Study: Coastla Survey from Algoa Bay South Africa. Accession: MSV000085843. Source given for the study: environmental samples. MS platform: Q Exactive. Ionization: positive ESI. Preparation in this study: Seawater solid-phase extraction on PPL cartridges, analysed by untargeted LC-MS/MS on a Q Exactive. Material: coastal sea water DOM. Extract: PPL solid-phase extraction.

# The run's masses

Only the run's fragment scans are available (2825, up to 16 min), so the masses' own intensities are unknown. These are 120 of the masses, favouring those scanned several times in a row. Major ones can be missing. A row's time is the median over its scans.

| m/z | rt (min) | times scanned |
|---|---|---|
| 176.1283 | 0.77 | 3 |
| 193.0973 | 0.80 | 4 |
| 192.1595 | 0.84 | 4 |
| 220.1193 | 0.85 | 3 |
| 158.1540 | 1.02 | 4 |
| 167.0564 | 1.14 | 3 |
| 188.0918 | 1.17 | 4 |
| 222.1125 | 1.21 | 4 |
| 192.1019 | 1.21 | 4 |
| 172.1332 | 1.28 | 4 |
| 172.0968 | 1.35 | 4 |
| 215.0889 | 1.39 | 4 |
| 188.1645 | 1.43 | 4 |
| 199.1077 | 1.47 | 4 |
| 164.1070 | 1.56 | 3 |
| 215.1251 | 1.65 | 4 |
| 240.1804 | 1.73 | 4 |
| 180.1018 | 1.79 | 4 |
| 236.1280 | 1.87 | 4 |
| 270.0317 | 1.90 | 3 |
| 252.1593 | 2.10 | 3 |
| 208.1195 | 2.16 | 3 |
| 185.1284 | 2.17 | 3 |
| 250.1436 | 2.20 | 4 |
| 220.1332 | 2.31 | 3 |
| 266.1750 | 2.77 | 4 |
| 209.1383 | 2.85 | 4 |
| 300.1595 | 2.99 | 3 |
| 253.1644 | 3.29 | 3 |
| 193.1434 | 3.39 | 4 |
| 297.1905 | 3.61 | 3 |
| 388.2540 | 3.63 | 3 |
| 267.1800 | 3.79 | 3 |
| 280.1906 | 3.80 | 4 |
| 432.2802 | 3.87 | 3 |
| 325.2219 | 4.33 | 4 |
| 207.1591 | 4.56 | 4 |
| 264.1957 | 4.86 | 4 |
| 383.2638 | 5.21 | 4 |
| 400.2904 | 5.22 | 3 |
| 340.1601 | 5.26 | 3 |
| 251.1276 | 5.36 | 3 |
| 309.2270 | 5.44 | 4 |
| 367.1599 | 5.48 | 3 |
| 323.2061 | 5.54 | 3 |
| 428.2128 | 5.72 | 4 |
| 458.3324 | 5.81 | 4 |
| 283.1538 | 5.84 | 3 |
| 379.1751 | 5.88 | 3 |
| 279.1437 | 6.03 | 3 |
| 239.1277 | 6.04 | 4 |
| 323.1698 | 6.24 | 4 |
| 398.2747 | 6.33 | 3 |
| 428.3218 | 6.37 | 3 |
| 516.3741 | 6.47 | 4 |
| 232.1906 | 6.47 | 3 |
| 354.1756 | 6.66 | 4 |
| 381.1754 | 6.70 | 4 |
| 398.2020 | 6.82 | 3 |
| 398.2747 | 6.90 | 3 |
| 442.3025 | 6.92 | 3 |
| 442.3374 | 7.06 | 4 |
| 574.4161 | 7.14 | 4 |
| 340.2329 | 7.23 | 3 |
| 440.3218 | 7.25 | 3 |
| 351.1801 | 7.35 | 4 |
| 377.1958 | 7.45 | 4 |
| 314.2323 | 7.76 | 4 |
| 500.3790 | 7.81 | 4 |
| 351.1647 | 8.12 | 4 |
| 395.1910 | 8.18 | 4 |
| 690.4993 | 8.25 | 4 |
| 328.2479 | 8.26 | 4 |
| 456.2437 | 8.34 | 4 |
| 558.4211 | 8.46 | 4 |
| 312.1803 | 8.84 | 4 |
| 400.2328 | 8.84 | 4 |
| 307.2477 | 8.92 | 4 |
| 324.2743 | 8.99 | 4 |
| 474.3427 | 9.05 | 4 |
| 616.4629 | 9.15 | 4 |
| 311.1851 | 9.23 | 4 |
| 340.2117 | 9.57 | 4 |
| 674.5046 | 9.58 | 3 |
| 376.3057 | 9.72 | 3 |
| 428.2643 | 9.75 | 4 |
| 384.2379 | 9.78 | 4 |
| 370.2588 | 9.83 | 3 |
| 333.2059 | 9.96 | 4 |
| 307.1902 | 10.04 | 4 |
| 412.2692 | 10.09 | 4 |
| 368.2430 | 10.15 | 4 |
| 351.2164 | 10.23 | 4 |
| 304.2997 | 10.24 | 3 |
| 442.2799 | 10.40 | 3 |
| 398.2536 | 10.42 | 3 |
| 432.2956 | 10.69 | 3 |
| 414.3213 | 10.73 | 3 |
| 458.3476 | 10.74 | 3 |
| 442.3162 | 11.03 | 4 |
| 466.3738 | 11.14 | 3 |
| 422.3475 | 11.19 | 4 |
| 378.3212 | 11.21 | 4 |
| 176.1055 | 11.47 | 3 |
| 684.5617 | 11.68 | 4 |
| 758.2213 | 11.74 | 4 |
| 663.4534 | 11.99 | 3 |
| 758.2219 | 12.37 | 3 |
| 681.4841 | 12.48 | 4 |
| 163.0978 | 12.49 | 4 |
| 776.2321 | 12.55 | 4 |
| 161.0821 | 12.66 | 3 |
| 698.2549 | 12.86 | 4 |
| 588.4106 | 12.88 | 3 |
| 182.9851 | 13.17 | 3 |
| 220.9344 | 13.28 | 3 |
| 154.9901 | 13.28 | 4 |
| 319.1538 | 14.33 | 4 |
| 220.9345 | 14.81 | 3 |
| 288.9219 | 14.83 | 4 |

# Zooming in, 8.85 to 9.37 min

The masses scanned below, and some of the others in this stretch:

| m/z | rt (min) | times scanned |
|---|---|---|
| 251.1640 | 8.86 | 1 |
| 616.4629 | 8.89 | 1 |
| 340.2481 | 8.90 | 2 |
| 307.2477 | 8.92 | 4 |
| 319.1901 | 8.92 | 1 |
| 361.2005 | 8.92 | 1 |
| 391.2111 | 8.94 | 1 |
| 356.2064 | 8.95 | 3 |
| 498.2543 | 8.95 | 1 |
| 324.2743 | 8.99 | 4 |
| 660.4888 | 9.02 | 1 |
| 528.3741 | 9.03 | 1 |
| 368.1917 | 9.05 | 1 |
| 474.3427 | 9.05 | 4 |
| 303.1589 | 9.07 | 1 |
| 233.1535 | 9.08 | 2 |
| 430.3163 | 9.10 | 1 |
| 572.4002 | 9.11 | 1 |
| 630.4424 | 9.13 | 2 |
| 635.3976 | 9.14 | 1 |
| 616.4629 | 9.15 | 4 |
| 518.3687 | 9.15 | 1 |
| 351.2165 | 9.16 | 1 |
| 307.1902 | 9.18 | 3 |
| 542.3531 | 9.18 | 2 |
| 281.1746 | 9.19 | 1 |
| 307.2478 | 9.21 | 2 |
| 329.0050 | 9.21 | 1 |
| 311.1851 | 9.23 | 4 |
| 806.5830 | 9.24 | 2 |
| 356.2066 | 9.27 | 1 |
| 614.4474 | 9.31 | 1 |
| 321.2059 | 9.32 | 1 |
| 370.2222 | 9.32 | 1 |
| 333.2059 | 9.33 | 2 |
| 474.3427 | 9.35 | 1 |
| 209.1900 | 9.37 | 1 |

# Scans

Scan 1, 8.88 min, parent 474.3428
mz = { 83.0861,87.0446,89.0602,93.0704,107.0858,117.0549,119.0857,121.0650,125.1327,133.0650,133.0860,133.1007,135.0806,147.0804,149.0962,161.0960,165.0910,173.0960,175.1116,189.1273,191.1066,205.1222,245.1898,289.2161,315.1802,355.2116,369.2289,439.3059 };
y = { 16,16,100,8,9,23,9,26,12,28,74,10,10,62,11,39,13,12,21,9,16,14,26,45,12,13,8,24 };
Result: C25H48NO7+; most likely C25H44O7 as [M+NH4]+. No structure assigned. (p = 0.97).
Peak formulas, by exact mass:
- 439.3059 C25H43O6+ (loss of H2O + NH3)
- 315.1802 C16H27O6+
- 245.1898 C17H25O+
- 205.1222 C13H17O2+
- 191.1066 C12H15O2+
- 189.1273 C13H17O+
- 175.1116 C12H15O+
- 173.0960 C12H13O+
- 165.0910 C10H13O2+
- 161.0960 C11H13O+
- 149.0962 C10H13O+
- 147.0804 C10H11O+
- 133.0650 C9H9O+
- 125.1327 C9H17+
- 121.0650 C8H9O+
- 119.0857 C9H11+
- 117.0549 C5H9O3+
- 107.0858 C8H11+
- 93.0704 C7H9+
- 87.0446 C4H7O2+
- 83.0861 C6H11+

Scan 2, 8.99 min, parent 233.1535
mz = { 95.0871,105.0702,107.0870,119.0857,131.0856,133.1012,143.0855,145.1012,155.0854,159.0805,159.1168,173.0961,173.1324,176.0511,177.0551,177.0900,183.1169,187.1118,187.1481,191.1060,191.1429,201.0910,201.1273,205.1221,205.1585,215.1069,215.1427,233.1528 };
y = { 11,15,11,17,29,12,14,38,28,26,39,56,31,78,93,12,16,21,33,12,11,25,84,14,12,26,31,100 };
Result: Ion formula C15H21O2+; adduct and structure open. (p = 1.00).
Peak formulas, by exact mass:
- 233.1528 C15H21O2+ precursor
- 215.1427 C15H19O+ (loss of H2O)
- 205.1585 C14H21O+ (loss of CO)
- 205.1221 C13H17O2+ (loss of C2H4)
- 201.1273 C14H17O+ (loss of CH4O)
- 191.1429 C13H19O+ (loss of C2H2O)
- 191.1060 C12H15O2+ (loss of C3H6)
- 187.1481 C14H19+ (loss of CH2O2)
- 187.1118 C13H15O+ (loss of C2H6O)
- 183.1169 C14H15+
- 173.1324 C13H17+ (loss of C2H4O2)
- 173.0961 C12H13O+ (loss of C3H8O)
- 159.1168 C12H15+ (loss of C3H6O2)
- 159.0805 C11H11O+ (loss of C4H10O)
- 155.0854 C12H11+
- 145.1012 C11H13+ (loss of C4H8O2)
- 143.0855 C11H11+ (loss of C4H10O2)
- 131.0856 C10H11+
- 119.0857 C9H11+
- 105.0702 C8H9+

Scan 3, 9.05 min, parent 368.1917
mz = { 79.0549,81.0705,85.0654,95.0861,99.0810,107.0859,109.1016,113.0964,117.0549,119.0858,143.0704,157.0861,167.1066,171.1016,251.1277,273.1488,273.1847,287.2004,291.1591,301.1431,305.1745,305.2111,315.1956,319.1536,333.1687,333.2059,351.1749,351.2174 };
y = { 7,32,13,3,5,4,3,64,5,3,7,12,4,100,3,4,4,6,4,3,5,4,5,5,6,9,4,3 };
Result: C15H30NO9+; most likely C15H26O9 as [M+NH4]+. No structure assigned. (p = 0.84).
Peak formulas, by exact mass:
- 171.1016 C9H15O3+
- 157.0861 C8H13O3+
- 143.0704 C7H11O3+
- 117.0549 C5H9O3+
- 113.0964 C7H13O+
- 107.0859 C8H11+
- 99.0810 C6H11O+
- 85.0654 C5H9O+
- 81.0705 C6H9+
- 79.0549 C6H7+
Structure candidates for C15H26O9 [M+NH4]+, most likely first:
- 2,2-bis(ethoxycarbonyloxymethyl)butyl ethyl carbonate, CCOC(=O)OCC(CC)(COC(=O)OCC)COC(=O)OCC: 15%
- not listed: 85%

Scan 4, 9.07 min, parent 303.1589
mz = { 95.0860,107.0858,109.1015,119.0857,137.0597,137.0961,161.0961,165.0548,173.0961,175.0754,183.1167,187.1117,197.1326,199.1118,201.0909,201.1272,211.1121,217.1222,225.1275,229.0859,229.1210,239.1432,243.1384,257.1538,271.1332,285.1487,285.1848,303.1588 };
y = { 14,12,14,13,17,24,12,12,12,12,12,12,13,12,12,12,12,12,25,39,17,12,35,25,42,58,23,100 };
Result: Ion formula C18H23O4+; adduct and structure open. (p = 0.98).
Peak formulas, by exact mass:
- 303.1588 C18H23O4+ precursor
- 285.1487 C18H21O3+ (loss of H2O)
- 271.1332 C17H19O3+ (loss of CH4O)
- 257.1538 C17H21O2+ (loss of CH2O2)
- 243.1384 C16H19O2+ (loss of C2H4O2)
- 239.1432 C17H19O+ (loss of CH2O2 + H2O)
- 229.0859 C14H13O3+ (loss of C4H10O)
- 225.1275 C16H17O+ (loss of C2H6O3)
- 217.1222 C14H17O2+ (loss of C4H6O2)
- 211.1121 C15H15O+ (loss of C3H8O3)
- 201.1272 C14H17O+
- 201.0909 C13H13O2+
- 199.1118 C14H15O+
- 197.1326 C15H17+
- 187.1117 C13H15O+
- 183.1167 C14H15+
- 175.0754 C11H11O2+
- 173.0961 C12H13O+
- 165.0548 C9H9O3+
- 161.0961 C11H13O+
- 137.0961 C9H13O+
- 137.0597 C8H9O2+
- 119.0857 C9H11+
- 109.1015 C8H13+
- 107.0858 C8H11+
- 95.0860 C7H11+

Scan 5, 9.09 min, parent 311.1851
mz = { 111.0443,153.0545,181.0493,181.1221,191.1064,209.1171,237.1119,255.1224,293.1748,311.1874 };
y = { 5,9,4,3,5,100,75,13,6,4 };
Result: Tentative composition C17H27O5+. (p = 0.83).
Peak formulas, by exact mass:
- 311.1874 C17H27O5+ precursor
- 293.1748 C17H25O4+ (loss of H2O)
- 255.1224 C13H19O5+ (loss of C4H8)
- 237.1119 C13H17O4+ (loss of C4H10O)
- 209.1171 C12H17O3+
- 191.1064 C12H15O2+
- 181.0493 C9H9O4+
- 153.0545 C8H9O3+
- 111.0443 C6H7O2+

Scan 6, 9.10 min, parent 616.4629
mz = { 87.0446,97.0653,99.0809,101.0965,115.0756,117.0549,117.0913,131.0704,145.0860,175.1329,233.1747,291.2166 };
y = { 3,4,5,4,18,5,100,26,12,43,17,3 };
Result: PPG (10), CC(O)COC(C)COC(C)COC(C)COC(C)COC(C)COC(C)COC(C)COC(C)COC(C)CO or a close isomer (C30H62O11, [M+NH4]+). (p = 0.93).
Peak formulas, by exact mass:
- 233.1747 C12H25O4+
- 175.1329 C9H19O3+
- 145.0860 C7H13O3+
- 131.0704 C6H11O3+
- 117.0913 C6H13O2+
- 117.0549 C5H9O3+
- 115.0756 C6H11O2+
- 101.0965 C6H13O+
- 99.0809 C6H11O+
Structure candidates for C30H62O11 [M+NH4]+, most likely first:
- PPG (10), CC(O)COC(C)COC(C)COC(C)COC(C)COC(C)COC(C)COC(C)COC(C)COC(C)CO: 47%
- CC(O)COC(C)COC(C)COC(C)COC(C)COCC(C)OCC(C)OCC(C)OCC(C)OCC(C)O: 10%
- not listed: 43%

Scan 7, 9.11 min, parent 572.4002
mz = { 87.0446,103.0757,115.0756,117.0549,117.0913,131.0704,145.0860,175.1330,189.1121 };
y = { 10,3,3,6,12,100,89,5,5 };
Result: C27H58NO11+; most likely C27H54O11 as [M+NH4]+. No structure assigned. (p = 0.98).
Peak formulas, by exact mass:
- 189.1121 C9H17O4+
- 175.1330 C9H19O3+
- 145.0860 C7H13O3+
- 131.0704 C6H11O3+
- 117.0913 C6H13O2+
- 117.0549 C5H9O3+
- 87.0446 C4H7O2+

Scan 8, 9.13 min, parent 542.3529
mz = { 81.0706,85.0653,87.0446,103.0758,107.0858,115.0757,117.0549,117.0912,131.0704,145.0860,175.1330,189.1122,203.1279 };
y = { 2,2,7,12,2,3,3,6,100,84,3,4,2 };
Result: C25H52NO11+; most likely C25H48O11 as [M+NH4]+. No structure assigned. (p = 0.94).
Peak formulas, by exact mass:
- 145.0860 C7H13O3+
- 131.0704 C6H11O3+
- 117.0912 C6H13O2+
- 103.0758 C5H11O2+
- 87.0446 C4H7O2+

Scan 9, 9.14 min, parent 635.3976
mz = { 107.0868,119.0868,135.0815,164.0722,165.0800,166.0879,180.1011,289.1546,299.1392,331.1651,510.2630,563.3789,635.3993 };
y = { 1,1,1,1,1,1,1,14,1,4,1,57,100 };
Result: Tentative composition C30H60NaO12+. (p = 0.54).
Peak formulas, by exact mass:
- 635.3993 C30H60NaO12+ precursor
- 563.3789 C29H55O10+
Structure candidates for C30H60O12 [M+Na]+, most likely first:
- CCCCCCCCCOCCOCCOCCOCCOCCOCCOCCOCCOCCOCCC(=O)O (in silico): 15%
- not listed: 85%

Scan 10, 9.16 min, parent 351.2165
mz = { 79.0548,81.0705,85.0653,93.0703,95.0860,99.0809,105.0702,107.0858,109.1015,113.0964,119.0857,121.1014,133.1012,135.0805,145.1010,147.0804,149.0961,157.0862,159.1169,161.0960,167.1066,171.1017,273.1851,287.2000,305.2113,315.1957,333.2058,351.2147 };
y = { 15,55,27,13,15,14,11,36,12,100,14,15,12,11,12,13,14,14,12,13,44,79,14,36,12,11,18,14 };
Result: Ion formula C20H31O5+; adduct and structure open. (p = 1.00).
Peak formulas, by exact mass:
- 351.2147 C20H31O5+ precursor
- 333.2058 C20H29O4+ (loss of H2O)
- 315.1957 C20H27O3+ (loss of 2 H2O)
- 305.2113 C19H29O3+ (loss of CH2O2)
- 287.2000 C19H27O2+ (loss of CH2O2 + H2O)
- 273.1851 C18H25O2+ (loss of C2H6O3)
- 171.1017 C9H15O3+
- 167.1066 C10H15O2+
- 161.0960 C11H13O+
- 159.1169 C12H15+
- 157.0862 C8H13O3+
- 149.0961 C10H13O+
- 147.0804 C10H11O+
- 145.1010 C11H13+
- 119.0857 C9H11+
- 113.0964 C7H13O+
- 109.1015 C8H13+
- 107.0858 C8H11+
- 105.0702 C8H9+
- 99.0809 C6H11O+
- 95.0860 C7H11+
- 93.0703 C7H9+
- 85.0653 C5H9O+
- 81.0705 C6H9+
- 79.0548 C6H7+

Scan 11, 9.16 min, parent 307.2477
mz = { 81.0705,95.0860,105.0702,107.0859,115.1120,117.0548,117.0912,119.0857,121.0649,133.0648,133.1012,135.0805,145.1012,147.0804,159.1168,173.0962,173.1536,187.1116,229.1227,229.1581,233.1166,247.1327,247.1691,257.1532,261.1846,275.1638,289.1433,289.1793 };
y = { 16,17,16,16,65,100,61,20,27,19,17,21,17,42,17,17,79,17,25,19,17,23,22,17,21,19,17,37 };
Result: Tentative composition C16H35O5+. (p = 0.51).
Peak formulas, by exact mass:
- 173.1536 C10H21O2+
- 159.1168 C12H15+
- 145.1012 C11H13+
- 121.0649 C8H9O+
- 119.0857 C9H11+
- 117.0912 C6H13O2+
- 117.0548 C5H9O3+
- 115.1120 C7H15O+
- 107.0859 C8H11+
- 105.0702 C8H9+
- 95.0860 C7H11+
- 81.0705 C6H9+

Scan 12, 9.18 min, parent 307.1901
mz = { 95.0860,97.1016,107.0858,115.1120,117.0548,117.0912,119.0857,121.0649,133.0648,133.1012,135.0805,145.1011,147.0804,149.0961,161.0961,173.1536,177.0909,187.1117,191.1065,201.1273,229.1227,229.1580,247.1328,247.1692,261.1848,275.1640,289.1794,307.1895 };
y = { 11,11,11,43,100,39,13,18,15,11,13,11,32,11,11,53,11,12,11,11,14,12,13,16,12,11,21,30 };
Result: Ion formula C18H27O4+; adduct and structure open. (p = 0.98).
Peak formulas, by exact mass:
- 307.1895 C18H27O4+ precursor
- 289.1794 C18H25O3+ (loss of H2O)
- 275.1640 C17H23O3+ (loss of CH4O)
- 261.1848 C17H25O2+ (loss of CH2O2)
- 247.1692 C16H23O2+ (loss of C2H4O2)
- 247.1328 C15H19O3+ (loss of C3H8O)
- 229.1580 C16H21O+ (loss of C2H6O3)
- 229.1227 C15H17O2+
- 201.1273 C14H17O+
- 191.1065 C12H15O2+
- 187.1117 C13H15O+
- 177.0909 C11H13O2+
- 173.1536 C10H21O2+
- 161.0961 C11H13O+
- 149.0961 C10H13O+
- 147.0804 C10H11O+
- 145.1011 C11H13+
- 133.0648 C9H9O+
- 121.0649 C8H9O+
- 119.0857 C9H11+
- 117.0912 C6H13O2+
- 117.0548 C5H9O3+
- 115.1120 C7H15O+
- 107.0858 C8H11+
- 97.1016 C7H13+
- 95.0860 C7H11+

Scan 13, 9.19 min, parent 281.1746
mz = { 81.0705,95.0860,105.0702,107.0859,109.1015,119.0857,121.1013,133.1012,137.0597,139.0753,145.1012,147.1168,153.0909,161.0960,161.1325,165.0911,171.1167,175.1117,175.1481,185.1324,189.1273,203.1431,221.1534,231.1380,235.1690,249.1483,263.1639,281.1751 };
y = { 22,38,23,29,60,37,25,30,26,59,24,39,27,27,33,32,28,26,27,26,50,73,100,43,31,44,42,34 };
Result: C16H25O4+; most likely C16H24O4 as [M+H]+. No structure assigned. (p = 0.94).
Peak formulas, by exact mass:
- 281.1751 C16H25O4+ precursor
- 263.1639 C16H23O3+ (loss of H2O)
- 249.1483 C15H21O3+ (loss of CH4O)
- 235.1690 C15H23O2+ (loss of CH2O2)
- 231.1380 C15H19O2+
- 221.1534 C14H21O2+ (loss of C2H4O2)
- 203.1431 C14H19O+ (loss of C2H6O3)
- 189.1273 C13H17O+ (loss of C3H8O3)
- 185.1324 C14H17+
- 175.1481 C13H19+
- 175.1117 C12H15O+
- 171.1167 C13H15+
- 165.0911 C10H13O2+
- 161.1325 C12H17+
- 161.0960 C11H13O+
- 153.0909 C9H13O2+
- 147.1168 C11H15+
- 145.1012 C11H13+
- 139.0753 C8H11O2+
- 137.0597 C8H9O2+
- 119.0857 C9H11+
- 109.1015 C8H13+
- 107.0859 C8H11+
- 105.0702 C8H9+
- 95.0860 C7H11+
- 81.0705 C6H9+

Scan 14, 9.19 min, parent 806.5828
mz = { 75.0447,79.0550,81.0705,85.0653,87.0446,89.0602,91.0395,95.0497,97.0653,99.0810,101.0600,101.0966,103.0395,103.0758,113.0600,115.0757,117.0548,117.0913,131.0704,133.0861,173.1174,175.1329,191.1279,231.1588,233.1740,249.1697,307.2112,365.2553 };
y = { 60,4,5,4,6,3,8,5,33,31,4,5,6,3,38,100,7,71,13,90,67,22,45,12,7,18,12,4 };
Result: C39H84NO15+; most likely C39H80O15 as [M+NH4]+. No structure assigned. (p = 0.75).
Peak formulas, by exact mass:
- 307.2112 C15H31O6+
- 249.1697 C12H25O5+
- 233.1740 C12H25O4+
- 231.1588 C12H23O4+
- 191.1279 C9H19O4+
- 175.1329 C9H19O3+
- 173.1174 C9H17O3+
- 131.0704 C6H11O3+
- 117.0913 C6H13O2+
- 117.0548 C5H9O3+
- 115.0757 C6H11O2+
- 113.0600 C6H9O2+
- 103.0395 C4H7O3+
- 101.0966 C6H13O+
- 101.0600 C5H9O2+
- 99.0810 C6H11O+
- 97.0653 C6H9O+
- 95.0497 C6H7O+
- 91.0395 C3H7O3+
- 87.0446 C4H7O2+
- 81.0705 C6H9+
- 75.0447 C3H7O2+

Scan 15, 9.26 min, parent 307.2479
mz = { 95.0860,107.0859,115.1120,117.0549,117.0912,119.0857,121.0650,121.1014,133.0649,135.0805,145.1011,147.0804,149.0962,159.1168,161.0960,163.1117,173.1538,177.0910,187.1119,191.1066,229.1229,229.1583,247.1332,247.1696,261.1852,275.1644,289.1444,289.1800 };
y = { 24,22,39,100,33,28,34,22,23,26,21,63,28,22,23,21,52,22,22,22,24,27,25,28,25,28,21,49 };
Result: Tentative composition C16H35O5+.

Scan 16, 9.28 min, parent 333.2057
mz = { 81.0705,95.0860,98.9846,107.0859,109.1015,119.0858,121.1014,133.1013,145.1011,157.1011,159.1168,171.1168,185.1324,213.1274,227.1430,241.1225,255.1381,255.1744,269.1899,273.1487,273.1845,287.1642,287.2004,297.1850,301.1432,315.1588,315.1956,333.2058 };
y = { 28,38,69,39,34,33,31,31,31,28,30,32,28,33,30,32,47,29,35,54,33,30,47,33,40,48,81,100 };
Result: Ion formula C20H29O4+; adduct and structure open. (p = 1.00).
Peak formulas, by exact mass:
- 333.2058 C20H29O4+ precursor
- 315.1956 C20H27O3+ (loss of H2O)
- 297.1850 C20H25O2+ (loss of 2 H2O)
- 287.2004 C19H27O2+ (loss of CH2O2)
- 287.1642 C18H23O3+ (loss of C2H6O)
- 273.1845 C18H25O2+ (loss of C2H4O2)
- 273.1487 C17H21O3+ (loss of C3H8O)
- 269.1899 C19H25O+ (loss of CH2O2 + H2O)
- 255.1744 C18H23O+ (loss of C2H6O3)
- 255.1381 C17H19O2+
- 227.1430 C16H19O+
- 213.1274 C15H17O+
- 185.1324 C14H17+
- 171.1168 C13H15+
- 159.1168 C12H15+
- 157.1011 C12H13+
- 145.1011 C11H13+
- 119.0858 C9H11+
- 109.1015 C8H13+
- 107.0859 C8H11+
- 95.0860 C7H11+
- 81.0705 C6H9+

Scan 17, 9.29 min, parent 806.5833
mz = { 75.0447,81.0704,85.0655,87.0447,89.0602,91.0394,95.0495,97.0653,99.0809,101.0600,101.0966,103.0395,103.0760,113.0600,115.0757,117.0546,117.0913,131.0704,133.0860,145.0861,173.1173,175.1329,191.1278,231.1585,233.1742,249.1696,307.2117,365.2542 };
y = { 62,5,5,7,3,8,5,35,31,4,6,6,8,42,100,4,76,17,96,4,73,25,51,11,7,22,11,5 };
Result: C39H84NO15+; most likely C39H80O15 as [M+NH4]+. No structure assigned. (p = 0.75).
Peak formulas, by exact mass:
- 365.2542 C18H37O7+
- 307.2117 C15H31O6+
- 249.1696 C12H25O5+
- 233.1742 C12H25O4+
- 231.1585 C12H23O4+
- 191.1278 C9H19O4+
- 175.1329 C9H19O3+
- 173.1173 C9H17O3+
- 131.0704 C6H11O3+
- 117.0913 C6H13O2+
- 117.0546 C5H9O3+
- 115.0757 C6H11O2+
- 113.0600 C6H9O2+
- 103.0760 C5H11O2+
- 103.0395 C4H7O3+
- 101.0966 C6H13O+
- 99.0809 C6H11O+
- 97.0653 C6H9O+
- 95.0495 C6H7O+
- 91.0394 C3H7O3+
- 87.0447 C4H7O2+
- 85.0655 C5H9O+
- 81.0704 C6H9+
- 75.0447 C3H7O2+

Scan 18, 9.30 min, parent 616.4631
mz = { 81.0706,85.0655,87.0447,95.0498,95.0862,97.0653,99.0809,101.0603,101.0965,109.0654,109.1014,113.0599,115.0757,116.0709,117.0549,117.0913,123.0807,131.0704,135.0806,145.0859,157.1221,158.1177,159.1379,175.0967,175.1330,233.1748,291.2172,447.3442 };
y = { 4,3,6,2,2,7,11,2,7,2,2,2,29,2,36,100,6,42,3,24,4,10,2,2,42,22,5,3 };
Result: [M+NH4]+ of C30H62O11; best candidate, uncertain: PPG (10), CC(O)COC(C)COC(C)COC(C)COC(C)COC(C)COC(C)COC(C)COC(C)COC(C)CO. (p = 0.53).
Peak formulas, by exact mass:
- 291.2172 C15H31O5+
- 233.1748 C12H25O4+
- 175.1330 C9H19O3+
- 158.1177 C8H16NO2+
- 157.1221 C9H17O2+
- 145.0859 C7H13O3+
- 131.0704 C6H11O3+
- 123.0807 C8H11O+
- 117.0913 C6H13O2+
- 117.0549 C5H9O3+
- 115.0757 C6H11O2+
- 101.0965 C6H13O+
- 99.0809 C6H11O+
- 97.0653 C6H9O+
- 87.0447 C4H7O2+
- 81.0706 C6H9+
Structure candidates for C30H62O11 [M+NH4]+, most likely first:
- PPG (10), CC(O)COC(C)COC(C)COC(C)COC(C)COC(C)COC(C)COC(C)COC(C)COC(C)CO: 53%
- not listed: 47%

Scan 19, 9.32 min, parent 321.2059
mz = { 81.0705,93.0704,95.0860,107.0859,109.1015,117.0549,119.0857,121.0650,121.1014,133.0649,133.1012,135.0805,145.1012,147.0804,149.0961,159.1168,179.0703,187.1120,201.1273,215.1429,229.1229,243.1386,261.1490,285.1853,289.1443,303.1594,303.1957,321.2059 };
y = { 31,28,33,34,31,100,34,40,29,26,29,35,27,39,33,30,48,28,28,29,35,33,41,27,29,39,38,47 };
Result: Ion formula C19H29O4+; adduct and structure open. (p = 0.99).
Peak formulas, by exact mass:
- 321.2059 C19H29O4+ precursor
- 303.1957 C19H27O3+ (loss of H2O)
- 285.1853 C19H25O2+ (loss of 2 H2O)
- 261.1490 C16H21O3+ (loss of C3H8O)
- 243.1386 C16H19O2+
- 215.1429 C15H19O+
- 201.1273 C14H17O+
- 187.1120 C13H15O+
- 179.0703 C10H11O3+
- 159.1168 C12H15+
- 149.0961 C10H13O+
- 147.0804 C10H11O+
- 145.1012 C11H13+
- 133.0649 C9H9O+
- 121.0650 C8H9O+
- 119.0857 C9H11+
- 117.0549 C5H9O3+
- 109.1015 C8H13+
- 107.0859 C8H11+
- 95.0860 C7H11+
- 93.0704 C7H9+
- 81.0705 C6H9+
Structure candidates for C19H28O4 [M+H]+, most likely first:
- 3-HYDROXY-4-(SUCCIN-2-YL)-CARYOLANE delta-LACTONE, CC12CCC3C(CC3(C)C)C3(C1)OC(=O)CC(C(=O)O)C3CC2: 8%
- CC1(C(=O)O)CCCC2(C)C3CCC4(O)CC3(CCC12)CC4=O: 4%
- COC(=O)C1(C)CCCC2(C)C1CCC1(C)C(=O)C(O)=CCC12: 3%
- not listed: 85%

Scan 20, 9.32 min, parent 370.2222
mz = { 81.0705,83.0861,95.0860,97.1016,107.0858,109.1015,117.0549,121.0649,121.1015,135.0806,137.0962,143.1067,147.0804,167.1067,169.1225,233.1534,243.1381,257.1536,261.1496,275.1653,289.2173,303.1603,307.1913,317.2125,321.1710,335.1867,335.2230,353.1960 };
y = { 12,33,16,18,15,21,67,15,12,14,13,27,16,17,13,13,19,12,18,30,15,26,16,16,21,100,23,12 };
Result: C19H32NO6+; most likely C19H28O6 as [M+NH4]+. No structure assigned. (p = 0.95).
Peak formulas, by exact mass:
- 353.1960 C19H29O6+ (loss of NH3)
- 307.1913 C18H27O4+ (loss of CH5NO2)
- 275.1653 C17H23O3+
- 261.1496 C16H21O3+
- 257.1536 C17H21O2+
- 243.1381 C16H19O2+
- 233.1534 C15H21O2+
- 169.1225 C10H17O2+
- 167.1067 C10H15O2+
- 147.0804 C10H11O+
- 143.1067 C8H15O2+
- 137.0962 C9H13O+
- 121.0649 C8H9O+
- 117.0549 C5H9O3+
- 109.1015 C8H13+
- 107.0858 C8H11+
- 97.1016 C7H13+
- 95.0860 C7H11+
- 83.0861 C6H11+
- 81.0705 C6H9+

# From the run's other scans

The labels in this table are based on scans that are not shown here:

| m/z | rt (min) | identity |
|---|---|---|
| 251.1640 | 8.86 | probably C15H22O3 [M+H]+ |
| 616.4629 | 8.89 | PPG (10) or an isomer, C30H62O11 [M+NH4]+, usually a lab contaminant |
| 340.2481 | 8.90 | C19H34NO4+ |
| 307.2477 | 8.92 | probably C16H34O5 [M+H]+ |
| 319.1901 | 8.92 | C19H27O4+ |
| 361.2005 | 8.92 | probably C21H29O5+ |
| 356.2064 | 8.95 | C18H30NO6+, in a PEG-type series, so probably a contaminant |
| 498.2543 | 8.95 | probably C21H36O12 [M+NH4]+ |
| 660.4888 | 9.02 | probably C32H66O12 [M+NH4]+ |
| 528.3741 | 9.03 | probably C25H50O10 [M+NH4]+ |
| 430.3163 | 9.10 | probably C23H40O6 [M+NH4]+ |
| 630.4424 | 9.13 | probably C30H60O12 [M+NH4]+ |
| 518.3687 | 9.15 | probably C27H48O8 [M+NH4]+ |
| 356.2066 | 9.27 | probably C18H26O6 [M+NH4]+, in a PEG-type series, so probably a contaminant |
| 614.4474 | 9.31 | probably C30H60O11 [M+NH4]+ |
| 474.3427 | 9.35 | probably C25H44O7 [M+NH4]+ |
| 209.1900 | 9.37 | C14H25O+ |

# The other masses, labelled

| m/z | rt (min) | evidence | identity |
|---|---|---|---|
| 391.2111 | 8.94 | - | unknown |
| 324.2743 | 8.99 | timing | probably [M+NH4]+ of the molecule that gives 307.2477 (C16H34O5) |
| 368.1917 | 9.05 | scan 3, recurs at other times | probably C15H26O9 [M+NH4]+ (perhaps background, or a peak's tail) |
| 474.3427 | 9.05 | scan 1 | probably C25H44O7 [M+NH4]+ |
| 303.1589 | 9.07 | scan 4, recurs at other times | C18H23O4+ (perhaps background, or a peak's tail) |
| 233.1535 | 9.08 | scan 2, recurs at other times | C15H21O2+ (perhaps background, or a peak's tail) |
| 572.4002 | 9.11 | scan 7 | probably C27H54O11 [M+NH4]+ |
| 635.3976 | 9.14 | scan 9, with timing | probably [M+Na]+ of the molecule that gives 630.4424 (C30H60O12) |
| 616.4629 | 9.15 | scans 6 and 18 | PPG (10) or an isomer, C30H62O11 [M+NH4]+, usually a lab contaminant |
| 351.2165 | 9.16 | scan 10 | C20H31O5+ |
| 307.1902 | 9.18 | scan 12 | C18H27O4+ |
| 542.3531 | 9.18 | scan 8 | probably C25H48O11 [M+NH4]+ |
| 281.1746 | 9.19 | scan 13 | probably C16H24O4 [M+H]+ |
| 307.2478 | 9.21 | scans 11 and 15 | tentatively C16H35O5+ |
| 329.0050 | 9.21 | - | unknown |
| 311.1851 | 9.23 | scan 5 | tentatively C17H27O5+ |
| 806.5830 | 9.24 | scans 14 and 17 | probably C39H80O15 [M+NH4]+ |
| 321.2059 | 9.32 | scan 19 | C19H29O4+ |
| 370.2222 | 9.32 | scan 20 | probably C19H28O6 [M+NH4]+ |
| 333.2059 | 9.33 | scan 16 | C20H29O4+ |

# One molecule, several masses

- At 8.92 min, 2 masses probably come from one molecule, C16H34O5: 307.2477 [M+H]+ and 324.2743 [M+NH4]+.
- At 9.13 min, 2 masses probably come from one molecule, C30H60O12: 630.4424 [M+NH4]+ and 635.3976 [M+Na]+.